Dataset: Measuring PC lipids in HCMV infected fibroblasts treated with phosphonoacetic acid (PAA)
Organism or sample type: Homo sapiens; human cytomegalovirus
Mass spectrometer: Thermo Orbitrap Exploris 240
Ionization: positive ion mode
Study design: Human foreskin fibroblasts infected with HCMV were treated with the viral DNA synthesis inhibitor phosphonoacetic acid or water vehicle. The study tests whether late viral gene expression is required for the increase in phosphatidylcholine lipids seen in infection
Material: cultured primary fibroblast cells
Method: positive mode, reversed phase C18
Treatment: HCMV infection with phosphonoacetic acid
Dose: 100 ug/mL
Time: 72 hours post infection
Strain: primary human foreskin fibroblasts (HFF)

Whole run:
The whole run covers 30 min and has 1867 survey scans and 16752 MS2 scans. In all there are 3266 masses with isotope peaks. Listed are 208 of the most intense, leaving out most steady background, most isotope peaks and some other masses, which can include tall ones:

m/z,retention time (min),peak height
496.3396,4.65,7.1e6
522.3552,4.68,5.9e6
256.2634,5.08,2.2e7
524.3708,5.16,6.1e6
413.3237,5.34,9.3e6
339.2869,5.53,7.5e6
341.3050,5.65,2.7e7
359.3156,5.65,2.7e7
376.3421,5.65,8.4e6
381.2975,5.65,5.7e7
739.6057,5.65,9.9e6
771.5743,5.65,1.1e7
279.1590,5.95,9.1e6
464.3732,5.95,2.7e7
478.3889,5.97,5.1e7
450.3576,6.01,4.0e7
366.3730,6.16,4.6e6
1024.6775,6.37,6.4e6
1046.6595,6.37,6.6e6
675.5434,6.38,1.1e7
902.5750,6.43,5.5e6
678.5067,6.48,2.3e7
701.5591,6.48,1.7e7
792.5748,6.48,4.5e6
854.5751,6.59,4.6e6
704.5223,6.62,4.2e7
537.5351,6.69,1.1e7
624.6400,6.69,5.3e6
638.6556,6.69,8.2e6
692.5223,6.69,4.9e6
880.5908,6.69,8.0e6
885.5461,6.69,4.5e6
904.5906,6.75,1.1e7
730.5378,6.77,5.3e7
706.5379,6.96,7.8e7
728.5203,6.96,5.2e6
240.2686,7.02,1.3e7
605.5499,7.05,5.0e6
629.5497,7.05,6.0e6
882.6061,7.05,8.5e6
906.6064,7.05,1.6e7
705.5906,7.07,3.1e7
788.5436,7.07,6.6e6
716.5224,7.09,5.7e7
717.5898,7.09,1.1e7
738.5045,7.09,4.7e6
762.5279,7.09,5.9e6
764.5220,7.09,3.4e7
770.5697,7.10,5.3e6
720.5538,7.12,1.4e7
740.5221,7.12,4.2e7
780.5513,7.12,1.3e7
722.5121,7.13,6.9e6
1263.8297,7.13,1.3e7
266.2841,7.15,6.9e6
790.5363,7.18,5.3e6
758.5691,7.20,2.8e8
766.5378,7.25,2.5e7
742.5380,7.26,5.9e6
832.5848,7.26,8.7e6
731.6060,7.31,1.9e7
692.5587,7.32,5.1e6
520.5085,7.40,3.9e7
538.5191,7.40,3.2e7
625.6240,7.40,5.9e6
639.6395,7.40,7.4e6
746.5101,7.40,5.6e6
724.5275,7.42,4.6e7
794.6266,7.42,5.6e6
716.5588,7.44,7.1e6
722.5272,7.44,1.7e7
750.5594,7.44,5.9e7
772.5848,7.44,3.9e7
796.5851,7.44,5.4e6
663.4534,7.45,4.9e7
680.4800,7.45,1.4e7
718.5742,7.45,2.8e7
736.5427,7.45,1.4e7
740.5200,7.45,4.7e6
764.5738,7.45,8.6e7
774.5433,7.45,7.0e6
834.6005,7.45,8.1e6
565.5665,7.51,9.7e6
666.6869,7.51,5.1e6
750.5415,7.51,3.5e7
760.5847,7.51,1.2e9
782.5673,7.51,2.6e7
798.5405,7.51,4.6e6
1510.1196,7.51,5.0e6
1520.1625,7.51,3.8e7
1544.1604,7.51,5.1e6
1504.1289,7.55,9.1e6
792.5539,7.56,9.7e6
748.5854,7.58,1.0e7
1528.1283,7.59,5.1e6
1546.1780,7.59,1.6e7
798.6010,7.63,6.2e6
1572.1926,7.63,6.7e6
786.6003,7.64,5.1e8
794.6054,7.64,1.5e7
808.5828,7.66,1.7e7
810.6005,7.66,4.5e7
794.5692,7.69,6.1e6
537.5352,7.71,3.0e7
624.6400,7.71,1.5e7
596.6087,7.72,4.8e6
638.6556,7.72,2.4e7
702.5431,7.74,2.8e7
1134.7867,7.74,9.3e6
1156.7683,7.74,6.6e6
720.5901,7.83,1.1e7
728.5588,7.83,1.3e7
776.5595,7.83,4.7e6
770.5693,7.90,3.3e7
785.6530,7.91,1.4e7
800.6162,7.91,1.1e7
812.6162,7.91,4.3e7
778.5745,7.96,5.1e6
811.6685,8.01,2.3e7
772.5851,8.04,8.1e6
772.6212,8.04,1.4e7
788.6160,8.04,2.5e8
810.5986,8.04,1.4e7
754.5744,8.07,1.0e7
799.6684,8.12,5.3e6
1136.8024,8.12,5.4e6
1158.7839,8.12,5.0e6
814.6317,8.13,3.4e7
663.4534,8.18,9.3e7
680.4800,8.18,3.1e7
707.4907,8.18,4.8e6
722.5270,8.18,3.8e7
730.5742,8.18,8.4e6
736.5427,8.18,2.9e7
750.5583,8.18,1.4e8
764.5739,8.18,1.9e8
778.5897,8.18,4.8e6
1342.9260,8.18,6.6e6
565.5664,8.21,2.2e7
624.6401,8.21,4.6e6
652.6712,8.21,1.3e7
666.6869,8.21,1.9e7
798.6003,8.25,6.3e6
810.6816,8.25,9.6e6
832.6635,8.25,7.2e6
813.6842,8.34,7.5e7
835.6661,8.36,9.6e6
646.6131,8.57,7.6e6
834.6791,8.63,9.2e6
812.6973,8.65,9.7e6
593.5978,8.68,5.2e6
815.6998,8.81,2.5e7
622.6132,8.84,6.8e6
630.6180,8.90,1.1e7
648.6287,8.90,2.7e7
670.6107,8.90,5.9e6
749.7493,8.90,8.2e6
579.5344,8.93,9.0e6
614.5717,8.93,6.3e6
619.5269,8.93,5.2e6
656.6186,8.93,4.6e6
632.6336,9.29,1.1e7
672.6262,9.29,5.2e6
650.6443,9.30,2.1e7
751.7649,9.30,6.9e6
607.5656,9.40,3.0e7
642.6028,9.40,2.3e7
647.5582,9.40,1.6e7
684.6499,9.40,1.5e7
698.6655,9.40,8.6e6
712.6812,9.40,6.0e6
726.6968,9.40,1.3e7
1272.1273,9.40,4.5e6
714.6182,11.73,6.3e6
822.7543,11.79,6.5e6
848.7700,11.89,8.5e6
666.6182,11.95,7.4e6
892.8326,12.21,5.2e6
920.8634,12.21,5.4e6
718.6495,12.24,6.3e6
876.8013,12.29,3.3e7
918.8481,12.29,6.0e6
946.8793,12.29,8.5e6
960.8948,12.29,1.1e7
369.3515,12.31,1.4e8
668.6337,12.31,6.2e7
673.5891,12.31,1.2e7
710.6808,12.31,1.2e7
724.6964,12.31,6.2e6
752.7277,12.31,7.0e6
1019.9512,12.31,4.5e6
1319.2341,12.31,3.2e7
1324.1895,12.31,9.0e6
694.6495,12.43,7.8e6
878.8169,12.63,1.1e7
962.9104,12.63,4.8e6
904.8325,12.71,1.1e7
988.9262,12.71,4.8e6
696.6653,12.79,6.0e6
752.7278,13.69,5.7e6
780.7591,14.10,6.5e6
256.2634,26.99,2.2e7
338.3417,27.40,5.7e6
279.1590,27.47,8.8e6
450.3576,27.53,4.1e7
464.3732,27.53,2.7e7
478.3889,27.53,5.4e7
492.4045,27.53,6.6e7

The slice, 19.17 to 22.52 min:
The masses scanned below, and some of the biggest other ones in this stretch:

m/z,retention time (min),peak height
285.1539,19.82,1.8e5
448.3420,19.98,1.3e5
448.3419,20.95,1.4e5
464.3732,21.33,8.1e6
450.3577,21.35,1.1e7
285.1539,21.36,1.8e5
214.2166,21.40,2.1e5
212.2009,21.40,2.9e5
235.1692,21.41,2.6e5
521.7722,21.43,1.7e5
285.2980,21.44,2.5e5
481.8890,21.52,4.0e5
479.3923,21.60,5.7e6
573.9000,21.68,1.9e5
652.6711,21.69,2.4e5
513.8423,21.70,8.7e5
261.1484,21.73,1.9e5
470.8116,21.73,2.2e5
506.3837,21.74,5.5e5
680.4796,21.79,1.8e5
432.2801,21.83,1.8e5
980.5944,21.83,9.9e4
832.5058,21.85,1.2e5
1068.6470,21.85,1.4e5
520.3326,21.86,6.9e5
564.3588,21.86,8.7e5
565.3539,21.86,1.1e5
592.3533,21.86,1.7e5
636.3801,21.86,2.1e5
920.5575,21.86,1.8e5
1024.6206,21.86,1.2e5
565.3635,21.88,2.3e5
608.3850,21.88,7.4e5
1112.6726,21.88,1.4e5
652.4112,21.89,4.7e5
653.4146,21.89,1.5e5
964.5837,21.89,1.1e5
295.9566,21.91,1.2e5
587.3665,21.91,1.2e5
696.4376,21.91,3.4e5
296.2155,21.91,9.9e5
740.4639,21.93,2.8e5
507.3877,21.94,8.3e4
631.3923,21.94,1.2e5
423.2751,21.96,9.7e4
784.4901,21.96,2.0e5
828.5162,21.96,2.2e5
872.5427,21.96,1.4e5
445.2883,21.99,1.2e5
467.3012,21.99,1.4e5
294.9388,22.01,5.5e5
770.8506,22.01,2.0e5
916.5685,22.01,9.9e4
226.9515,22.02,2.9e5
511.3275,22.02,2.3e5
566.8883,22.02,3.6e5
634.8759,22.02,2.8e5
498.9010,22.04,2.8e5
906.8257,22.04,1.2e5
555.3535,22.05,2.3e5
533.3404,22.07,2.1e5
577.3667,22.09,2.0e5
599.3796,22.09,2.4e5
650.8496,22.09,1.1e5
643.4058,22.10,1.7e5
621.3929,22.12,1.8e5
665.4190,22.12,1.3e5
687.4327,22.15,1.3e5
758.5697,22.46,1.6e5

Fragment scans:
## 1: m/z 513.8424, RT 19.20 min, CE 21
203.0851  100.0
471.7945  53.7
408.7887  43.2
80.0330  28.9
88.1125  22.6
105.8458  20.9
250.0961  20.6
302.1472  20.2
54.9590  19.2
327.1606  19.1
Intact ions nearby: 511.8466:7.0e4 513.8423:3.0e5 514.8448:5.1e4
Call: Reads as inorganic or metal-containing ion. This scan alone may not settle the call. Estimated probability 0.78.

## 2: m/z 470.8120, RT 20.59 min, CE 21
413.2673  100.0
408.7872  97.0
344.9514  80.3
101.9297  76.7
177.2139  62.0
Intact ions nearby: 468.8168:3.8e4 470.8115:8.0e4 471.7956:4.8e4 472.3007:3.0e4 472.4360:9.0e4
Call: Reads as inorganic or metal-containing ion. Estimated probability 0.65.

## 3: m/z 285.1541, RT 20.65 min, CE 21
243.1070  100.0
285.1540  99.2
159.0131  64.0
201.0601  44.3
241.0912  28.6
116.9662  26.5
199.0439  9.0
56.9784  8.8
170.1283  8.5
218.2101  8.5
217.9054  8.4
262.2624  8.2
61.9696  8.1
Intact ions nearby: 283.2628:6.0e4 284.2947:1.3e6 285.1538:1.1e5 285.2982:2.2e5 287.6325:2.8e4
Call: Neutral losses: C3H6 to 243.1070. The spectrum may be mixed.

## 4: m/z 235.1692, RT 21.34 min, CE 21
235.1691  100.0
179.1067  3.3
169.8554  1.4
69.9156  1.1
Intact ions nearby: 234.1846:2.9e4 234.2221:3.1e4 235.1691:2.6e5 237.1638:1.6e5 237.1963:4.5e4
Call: Composition C15H23O2+; not identified further. Estimated probability 0.94.
Annotated peaks: 179.1067 = C11H15O2+ (loss of C4H8); 235.1691 = C15H23O2+ precursor

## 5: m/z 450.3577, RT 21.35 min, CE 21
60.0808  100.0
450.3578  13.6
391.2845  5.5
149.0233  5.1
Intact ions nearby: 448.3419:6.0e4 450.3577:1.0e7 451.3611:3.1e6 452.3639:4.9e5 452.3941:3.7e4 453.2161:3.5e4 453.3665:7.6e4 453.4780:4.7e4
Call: Composition C27H48NO4+; not identified further. Estimated probability 0.97.
Annotated peaks: 60.0808 = C3H10N+; 149.0233 = C8H5O3+; 391.2845 = C24H39O4+ (loss of C3H9N); 450.3578 = C27H48NO4+ precursor

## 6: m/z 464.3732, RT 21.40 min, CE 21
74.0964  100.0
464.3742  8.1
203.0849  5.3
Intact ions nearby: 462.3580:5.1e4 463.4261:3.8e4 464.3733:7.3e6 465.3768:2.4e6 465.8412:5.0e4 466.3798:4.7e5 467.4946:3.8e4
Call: Ion formula probably C28H50NO4+. Estimated probability 0.78.
Annotated peaks: 74.0964 = C4H12N+; 464.3742 = C28H50NO4+ precursor

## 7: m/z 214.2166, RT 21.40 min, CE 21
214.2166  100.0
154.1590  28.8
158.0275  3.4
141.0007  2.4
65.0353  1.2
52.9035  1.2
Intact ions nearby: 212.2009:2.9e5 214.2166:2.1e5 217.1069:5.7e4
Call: Likely formula C13H27NO ([M+H]+, ion C13H28NO+). Estimated probability 0.94.
Annotated peaks: 154.1590 = C10H20N+ (loss of C3H8O); 214.2166 = C13H28NO+ precursor

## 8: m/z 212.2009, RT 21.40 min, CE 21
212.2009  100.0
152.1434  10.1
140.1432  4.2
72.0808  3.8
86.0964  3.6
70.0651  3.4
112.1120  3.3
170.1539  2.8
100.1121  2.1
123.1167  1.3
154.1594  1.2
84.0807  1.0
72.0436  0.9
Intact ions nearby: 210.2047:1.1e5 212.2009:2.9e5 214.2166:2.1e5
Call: Composition C13H26NO+; not identified further. Estimated probability 0.99.
Annotated peaks: 70.0651 = C4H8N+; 72.0436 = C3H6NO+; 72.0808 = C4H10N+; 84.0807 = C5H10N+; 86.0964 = C5H12N+; 100.1121 = C6H14N+; 112.1120 = C7H14N+; 123.1167 = C9H15+ (loss of C4H11NO); 140.1432 = C9H18N+ (loss of C4H8O); 152.1434 = C10H18N+ (loss of C3H8O); 154.1594 = C10H20N+ (loss of C3H6O); 170.1539 = C10H20NO+ (loss of C3H6); 212.2009 = C13H26NO+ precursor

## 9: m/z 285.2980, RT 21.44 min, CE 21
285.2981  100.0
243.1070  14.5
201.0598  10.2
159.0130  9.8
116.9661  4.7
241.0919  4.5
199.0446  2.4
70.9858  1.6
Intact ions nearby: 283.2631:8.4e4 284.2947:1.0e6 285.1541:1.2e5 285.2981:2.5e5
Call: Ion formula probably C18H38NO+. What was isolated is the M+1 isotope of that ion.

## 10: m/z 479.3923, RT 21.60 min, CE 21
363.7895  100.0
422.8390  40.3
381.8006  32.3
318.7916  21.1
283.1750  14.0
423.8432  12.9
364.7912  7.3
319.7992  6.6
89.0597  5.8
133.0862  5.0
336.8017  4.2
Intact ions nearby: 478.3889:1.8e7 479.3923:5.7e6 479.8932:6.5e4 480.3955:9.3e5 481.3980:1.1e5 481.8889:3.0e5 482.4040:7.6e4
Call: Ion formula probably C29H52NO4+. What was isolated is the M+1 isotope of that ion.

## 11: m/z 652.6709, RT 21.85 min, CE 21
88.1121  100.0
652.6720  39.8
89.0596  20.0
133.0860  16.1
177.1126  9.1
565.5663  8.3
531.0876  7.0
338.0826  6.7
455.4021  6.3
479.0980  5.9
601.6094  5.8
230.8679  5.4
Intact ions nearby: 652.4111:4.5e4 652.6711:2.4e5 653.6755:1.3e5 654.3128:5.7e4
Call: No confident match or formula.

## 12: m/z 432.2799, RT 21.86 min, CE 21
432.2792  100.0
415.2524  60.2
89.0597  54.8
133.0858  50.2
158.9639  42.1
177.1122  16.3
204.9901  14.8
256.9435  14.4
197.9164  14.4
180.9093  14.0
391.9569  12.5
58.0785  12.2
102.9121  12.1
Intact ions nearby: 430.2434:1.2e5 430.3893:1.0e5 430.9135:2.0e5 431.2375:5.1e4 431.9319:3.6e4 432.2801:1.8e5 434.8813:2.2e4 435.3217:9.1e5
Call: Composition C18H42NO10+; not identified further. This scan alone may not settle the call.

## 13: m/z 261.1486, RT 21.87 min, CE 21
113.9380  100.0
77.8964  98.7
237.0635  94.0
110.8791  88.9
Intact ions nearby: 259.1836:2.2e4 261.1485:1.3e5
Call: Composition C16H21O3+; not identified further. Another ion of the same compound would help confirm this.

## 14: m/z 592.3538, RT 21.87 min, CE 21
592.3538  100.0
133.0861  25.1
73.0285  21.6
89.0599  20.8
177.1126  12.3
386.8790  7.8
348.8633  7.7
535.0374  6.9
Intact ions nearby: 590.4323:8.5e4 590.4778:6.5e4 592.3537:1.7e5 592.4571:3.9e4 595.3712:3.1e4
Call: Likely formula C25H50O14 ([M+NH4]+, ion C25H54NO14+). Estimated probability 0.93. Likely class: Carboxylic acids and derivatives.
Structure candidates for C25H50O14 [M+NH4]+, most likely first: O=COCCOCCOCCOCCOCCOCCOCCOCCOCCOCCOCCOCCO (in silico) (19%); COC(=O)COCCOCCOCCOCCOCCOCCOCCOCCOCCOCCOCCO (5%); O=C(O)CCOCCOCCOCCOCCOCCOCCOCCOCCOCCOCCOCCO (4%); other (72%)
Annotated peaks: 73.0285 = C3H5O2+; 89.0599 = C4H9O2+; 133.0861 = C6H13O3+; 177.1126 = C8H17O4+; 592.3538 = C25H54NO14+ precursor

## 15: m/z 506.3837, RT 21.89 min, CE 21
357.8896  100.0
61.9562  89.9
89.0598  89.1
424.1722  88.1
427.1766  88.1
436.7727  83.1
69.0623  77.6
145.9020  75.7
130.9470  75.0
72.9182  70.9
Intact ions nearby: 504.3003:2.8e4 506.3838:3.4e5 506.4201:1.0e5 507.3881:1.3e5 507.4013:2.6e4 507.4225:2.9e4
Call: Ion formula probably C30H52NO5+. This scan alone may not settle the call. Much of the strong signal is not assigned to this ion.

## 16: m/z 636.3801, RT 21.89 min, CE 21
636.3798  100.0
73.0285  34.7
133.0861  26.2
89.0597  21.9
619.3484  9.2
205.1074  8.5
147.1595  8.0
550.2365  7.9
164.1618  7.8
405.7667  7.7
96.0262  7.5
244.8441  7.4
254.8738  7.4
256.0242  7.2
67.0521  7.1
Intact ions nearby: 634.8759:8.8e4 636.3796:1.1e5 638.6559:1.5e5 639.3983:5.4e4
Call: [M+NH4]+ of C27H54O15; best candidate, uncertain: O=C(O)CCOCCOCCOCCOCCOCCOCCOCCOCCOCCOCCOCCOCCO. Estimated probability 0.66.
Structure candidates for C27H54O15 [M+NH4]+, most likely first: O=C(O)CCOCCOCCOCCOCCOCCOCCOCCOCCOCCOCCOCCOCCO (66%); other (34%)
Annotated peaks: 73.0285 = C3H5O2+; 89.0597 = C4H9O2+; 133.0861 = C6H13O3+; 205.1074 = C9H17O5+; 636.3798 = C27H58NO15+ precursor

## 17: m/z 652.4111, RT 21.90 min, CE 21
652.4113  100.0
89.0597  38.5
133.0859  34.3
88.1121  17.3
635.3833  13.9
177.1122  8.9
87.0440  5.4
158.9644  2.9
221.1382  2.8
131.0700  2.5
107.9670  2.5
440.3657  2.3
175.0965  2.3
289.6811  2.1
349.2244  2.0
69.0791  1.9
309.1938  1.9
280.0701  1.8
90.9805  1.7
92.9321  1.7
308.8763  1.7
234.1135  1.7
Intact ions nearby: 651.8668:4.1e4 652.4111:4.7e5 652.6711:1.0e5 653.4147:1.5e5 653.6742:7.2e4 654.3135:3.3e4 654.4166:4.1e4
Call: Composition C28H62NO15+; not identified further. Estimated probability 1.00. Likely class: Organooxygen compounds.
Annotated peaks: 87.0440 = C4H7O2+; 89.0597 = C4H9O2+; 131.0700 = C6H11O3+; 133.0859 = C6H13O3+; 175.0965 = C8H15O4+; 177.1122 = C8H17O4+; 221.1382 = C10H21O5+; 635.3833 = C28H59O15+ (loss of NH3); 652.4113 = C28H62NO15+ precursor

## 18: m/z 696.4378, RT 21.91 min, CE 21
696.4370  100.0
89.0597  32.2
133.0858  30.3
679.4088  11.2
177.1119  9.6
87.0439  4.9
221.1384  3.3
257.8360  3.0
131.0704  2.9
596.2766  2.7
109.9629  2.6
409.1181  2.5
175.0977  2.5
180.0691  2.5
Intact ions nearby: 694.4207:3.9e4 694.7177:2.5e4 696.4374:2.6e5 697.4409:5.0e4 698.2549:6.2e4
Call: Likely HO-PEG15-OH, OCCOCCOCCOCCOCCOCCOCCOCCOCCOCCOCCOCCOCCOCCOCCO (C30H62O16, [M+NH4]+). Estimated probability 0.86. Likely class: Organooxygen compounds.
Structure candidates for C30H62O16 [M+NH4]+, most likely first: HO-PEG15-OH, OCCOCCOCCOCCOCCOCCOCCOCCOCCOCCOCCOCCOCCOCCOCCO (86%); other (14%)
Annotated peaks: 87.0439 = C4H7O2+; 89.0597 = C4H9O2+ (piece *CCOCCO); 131.0704 = C6H11O3+; 133.0858 = C6H13O3+ (piece *CCOCCOCCO); 177.1119 = C8H17O4+ (piece *CCOCCOCCOCCO); 221.1384 = C10H21O5+ (piece *CCOCCOCCOCCOCCO); 696.4370 = C30H66NO16+ precursor

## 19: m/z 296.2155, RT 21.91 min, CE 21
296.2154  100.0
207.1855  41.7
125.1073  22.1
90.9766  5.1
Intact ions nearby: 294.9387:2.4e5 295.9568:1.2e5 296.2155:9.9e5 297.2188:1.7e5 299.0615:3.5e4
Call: Candidate ion formulas, none certain: C16H30N3S+, score 0.79. The first would be C16H29N3S as [M+H]+. If C16H30N3S+: peaks explained: 207.1855 C13H23N2+, 125.1073 C7H13N2+.

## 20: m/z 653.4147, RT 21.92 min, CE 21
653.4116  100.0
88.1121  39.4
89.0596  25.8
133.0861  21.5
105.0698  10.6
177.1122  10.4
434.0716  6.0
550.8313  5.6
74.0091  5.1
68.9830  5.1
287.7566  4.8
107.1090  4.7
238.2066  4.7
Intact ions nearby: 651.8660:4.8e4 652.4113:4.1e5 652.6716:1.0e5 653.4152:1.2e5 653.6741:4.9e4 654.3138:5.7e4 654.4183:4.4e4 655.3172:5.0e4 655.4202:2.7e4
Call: Composition C28H62NO15+; not identified further. Estimated probability 0.98. Likely class: Organooxygen compounds. What was isolated is the M+1 isotope of that ion.

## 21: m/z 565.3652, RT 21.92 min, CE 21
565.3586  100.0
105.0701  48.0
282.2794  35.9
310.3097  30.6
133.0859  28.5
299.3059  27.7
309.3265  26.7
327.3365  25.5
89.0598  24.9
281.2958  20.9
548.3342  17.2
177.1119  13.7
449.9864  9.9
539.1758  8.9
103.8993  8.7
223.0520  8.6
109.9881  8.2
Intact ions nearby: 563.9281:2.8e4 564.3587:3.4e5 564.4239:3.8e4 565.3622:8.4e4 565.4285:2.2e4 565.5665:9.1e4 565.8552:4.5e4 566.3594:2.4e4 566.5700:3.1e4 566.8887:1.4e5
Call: Unknown. The spectrum may be mixed.

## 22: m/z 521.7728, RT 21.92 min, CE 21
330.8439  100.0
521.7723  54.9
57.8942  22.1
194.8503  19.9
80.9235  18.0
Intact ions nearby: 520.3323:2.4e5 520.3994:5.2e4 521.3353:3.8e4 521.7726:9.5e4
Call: Reads as inorganic or metal-containing ion. Estimated probability 0.65.

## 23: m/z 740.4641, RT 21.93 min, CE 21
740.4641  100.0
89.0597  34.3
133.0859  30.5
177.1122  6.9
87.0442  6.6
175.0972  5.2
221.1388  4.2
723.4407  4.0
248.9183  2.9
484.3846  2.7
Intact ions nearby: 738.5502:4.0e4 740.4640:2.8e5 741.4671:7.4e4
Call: Likely HO-PEG16-OH, OCCOCCOCCOCCOCCOCCOCCOCCOCCOCCOCCOCCOCCOCCOCCOCCO (C32H66O17, [M+NH4]+). Estimated probability 0.81. Likely class: Organooxygen compounds.
Structure candidates for C32H66O17 [M+NH4]+, most likely first: HO-PEG16-OH, OCCOCCOCCOCCOCCOCCOCCOCCOCCOCCOCCOCCOCCOCCOCCOCCO (81%); other (19%)
Annotated peaks: 87.0442 = C4H7O2+; 89.0597 = C4H9O2+ (piece *CCOCCO); 133.0859 = C6H13O3+ (piece *CCOCCOCCO); 175.0972 = C8H15O4+; 177.1122 = C8H17O4+ (piece *CCOCCOCCOCCO); 221.1388 = C10H21O5+ (piece *CCOCCOCCOCCOCCO); 740.4641 = C32H70NO17+ precursor

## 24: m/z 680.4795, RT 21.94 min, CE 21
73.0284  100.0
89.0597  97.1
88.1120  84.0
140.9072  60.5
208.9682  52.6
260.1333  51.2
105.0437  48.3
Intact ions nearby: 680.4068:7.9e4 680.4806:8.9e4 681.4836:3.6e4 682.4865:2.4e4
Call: Composition C42H67NO4P+; not identified further. Another ion of the same compound would help confirm this.

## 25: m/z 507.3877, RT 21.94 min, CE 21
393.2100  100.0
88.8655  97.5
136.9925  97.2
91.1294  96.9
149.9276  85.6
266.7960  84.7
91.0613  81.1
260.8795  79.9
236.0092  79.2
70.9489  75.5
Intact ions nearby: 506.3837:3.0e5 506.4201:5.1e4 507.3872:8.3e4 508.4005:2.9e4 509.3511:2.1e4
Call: Ion formula probably C30H52NO5+. What was isolated is the M+1 isotope of that ion.

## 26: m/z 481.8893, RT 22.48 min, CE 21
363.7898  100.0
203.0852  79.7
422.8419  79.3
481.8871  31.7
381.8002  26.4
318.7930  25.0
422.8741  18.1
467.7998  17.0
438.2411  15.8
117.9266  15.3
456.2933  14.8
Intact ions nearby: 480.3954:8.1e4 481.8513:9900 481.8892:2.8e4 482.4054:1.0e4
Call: Reads as inorganic or metal-containing ion. Estimated probability 0.80.

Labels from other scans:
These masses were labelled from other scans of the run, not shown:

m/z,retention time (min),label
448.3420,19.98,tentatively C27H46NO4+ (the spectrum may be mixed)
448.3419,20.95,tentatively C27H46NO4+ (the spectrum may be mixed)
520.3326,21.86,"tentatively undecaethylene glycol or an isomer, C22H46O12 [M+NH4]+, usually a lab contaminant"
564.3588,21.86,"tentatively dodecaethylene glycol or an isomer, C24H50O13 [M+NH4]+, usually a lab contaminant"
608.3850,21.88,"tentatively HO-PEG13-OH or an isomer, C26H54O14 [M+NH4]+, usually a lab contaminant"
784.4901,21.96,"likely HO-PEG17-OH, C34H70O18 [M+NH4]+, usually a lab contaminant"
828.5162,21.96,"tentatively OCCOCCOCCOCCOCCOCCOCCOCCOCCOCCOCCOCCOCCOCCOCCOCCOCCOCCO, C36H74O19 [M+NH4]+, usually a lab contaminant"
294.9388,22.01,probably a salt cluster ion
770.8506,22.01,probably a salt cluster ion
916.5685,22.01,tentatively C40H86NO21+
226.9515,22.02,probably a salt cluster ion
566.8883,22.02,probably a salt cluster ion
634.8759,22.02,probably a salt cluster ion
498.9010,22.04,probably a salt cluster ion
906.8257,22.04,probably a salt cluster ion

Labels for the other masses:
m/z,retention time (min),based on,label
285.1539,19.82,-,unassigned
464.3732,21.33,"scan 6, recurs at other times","tentatively C28H50NO4+ (perhaps background, or a peak's tail)"
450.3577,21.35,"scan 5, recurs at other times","C27H48NO4+ (perhaps background, or a peak's tail)"
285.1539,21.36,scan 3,unassigned
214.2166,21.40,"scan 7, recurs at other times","probably C13H27NO [M+H]+ (perhaps background, or a peak's tail)"
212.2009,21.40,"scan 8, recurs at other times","C13H26NO+ (perhaps background, or a peak's tail)"
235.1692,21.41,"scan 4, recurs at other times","C15H23O2+ (perhaps background, or a peak's tail)"
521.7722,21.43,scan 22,probably an inorganic or metal-containing ion
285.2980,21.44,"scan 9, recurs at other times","perhaps an isotope peak of C18H38NO+ (perhaps background, or a peak's tail)"
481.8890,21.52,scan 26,probably an inorganic or metal-containing ion
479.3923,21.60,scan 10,perhaps an isotope peak of C29H52NO4+
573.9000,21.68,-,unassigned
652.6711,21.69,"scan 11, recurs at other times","unassigned (perhaps background, or a peak's tail)"
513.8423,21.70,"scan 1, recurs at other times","probably an inorganic or metal-containing ion (perhaps background, or a peak's tail)"
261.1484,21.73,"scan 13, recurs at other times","probably C16H21O3+ (perhaps background, or a peak's tail)"
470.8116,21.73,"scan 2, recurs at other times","probably an inorganic or metal-containing ion (perhaps background, or a peak's tail)"
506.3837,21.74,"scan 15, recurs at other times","tentatively C30H52NO5+ (the spectrum may be mixed) (perhaps background, or a peak's tail)"
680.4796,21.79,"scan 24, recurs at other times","probably C42H67NO4P+ (perhaps background, or a peak's tail)"
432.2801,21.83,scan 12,probably C18H42NO10+
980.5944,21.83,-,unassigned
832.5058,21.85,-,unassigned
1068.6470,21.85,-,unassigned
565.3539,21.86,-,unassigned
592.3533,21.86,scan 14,probably C25H50O14 [M+NH4]+
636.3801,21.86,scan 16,"tentatively O=C(O)CCOCCOCCOCCOCCOCCOCCOCCOCCOCCOCCOCCOCCO, C27H54O15 [M+NH4]+, usually a lab contaminant"
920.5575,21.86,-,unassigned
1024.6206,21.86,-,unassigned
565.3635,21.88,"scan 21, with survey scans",probably an isotope peak of 564.3588
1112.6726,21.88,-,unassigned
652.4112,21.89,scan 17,C28H62NO15+
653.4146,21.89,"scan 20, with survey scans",probably an isotope peak of 652.4112
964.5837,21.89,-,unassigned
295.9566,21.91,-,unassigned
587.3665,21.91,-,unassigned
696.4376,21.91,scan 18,"likely HO-PEG15-OH, C30H62O16 [M+NH4]+, usually a lab contaminant"
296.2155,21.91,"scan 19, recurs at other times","unassigned (perhaps background, or a peak's tail)"
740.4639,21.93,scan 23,"likely HO-PEG16-OH, C32H66O17 [M+NH4]+, usually a lab contaminant"
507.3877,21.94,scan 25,perhaps an isotope peak of C30H52NO5+
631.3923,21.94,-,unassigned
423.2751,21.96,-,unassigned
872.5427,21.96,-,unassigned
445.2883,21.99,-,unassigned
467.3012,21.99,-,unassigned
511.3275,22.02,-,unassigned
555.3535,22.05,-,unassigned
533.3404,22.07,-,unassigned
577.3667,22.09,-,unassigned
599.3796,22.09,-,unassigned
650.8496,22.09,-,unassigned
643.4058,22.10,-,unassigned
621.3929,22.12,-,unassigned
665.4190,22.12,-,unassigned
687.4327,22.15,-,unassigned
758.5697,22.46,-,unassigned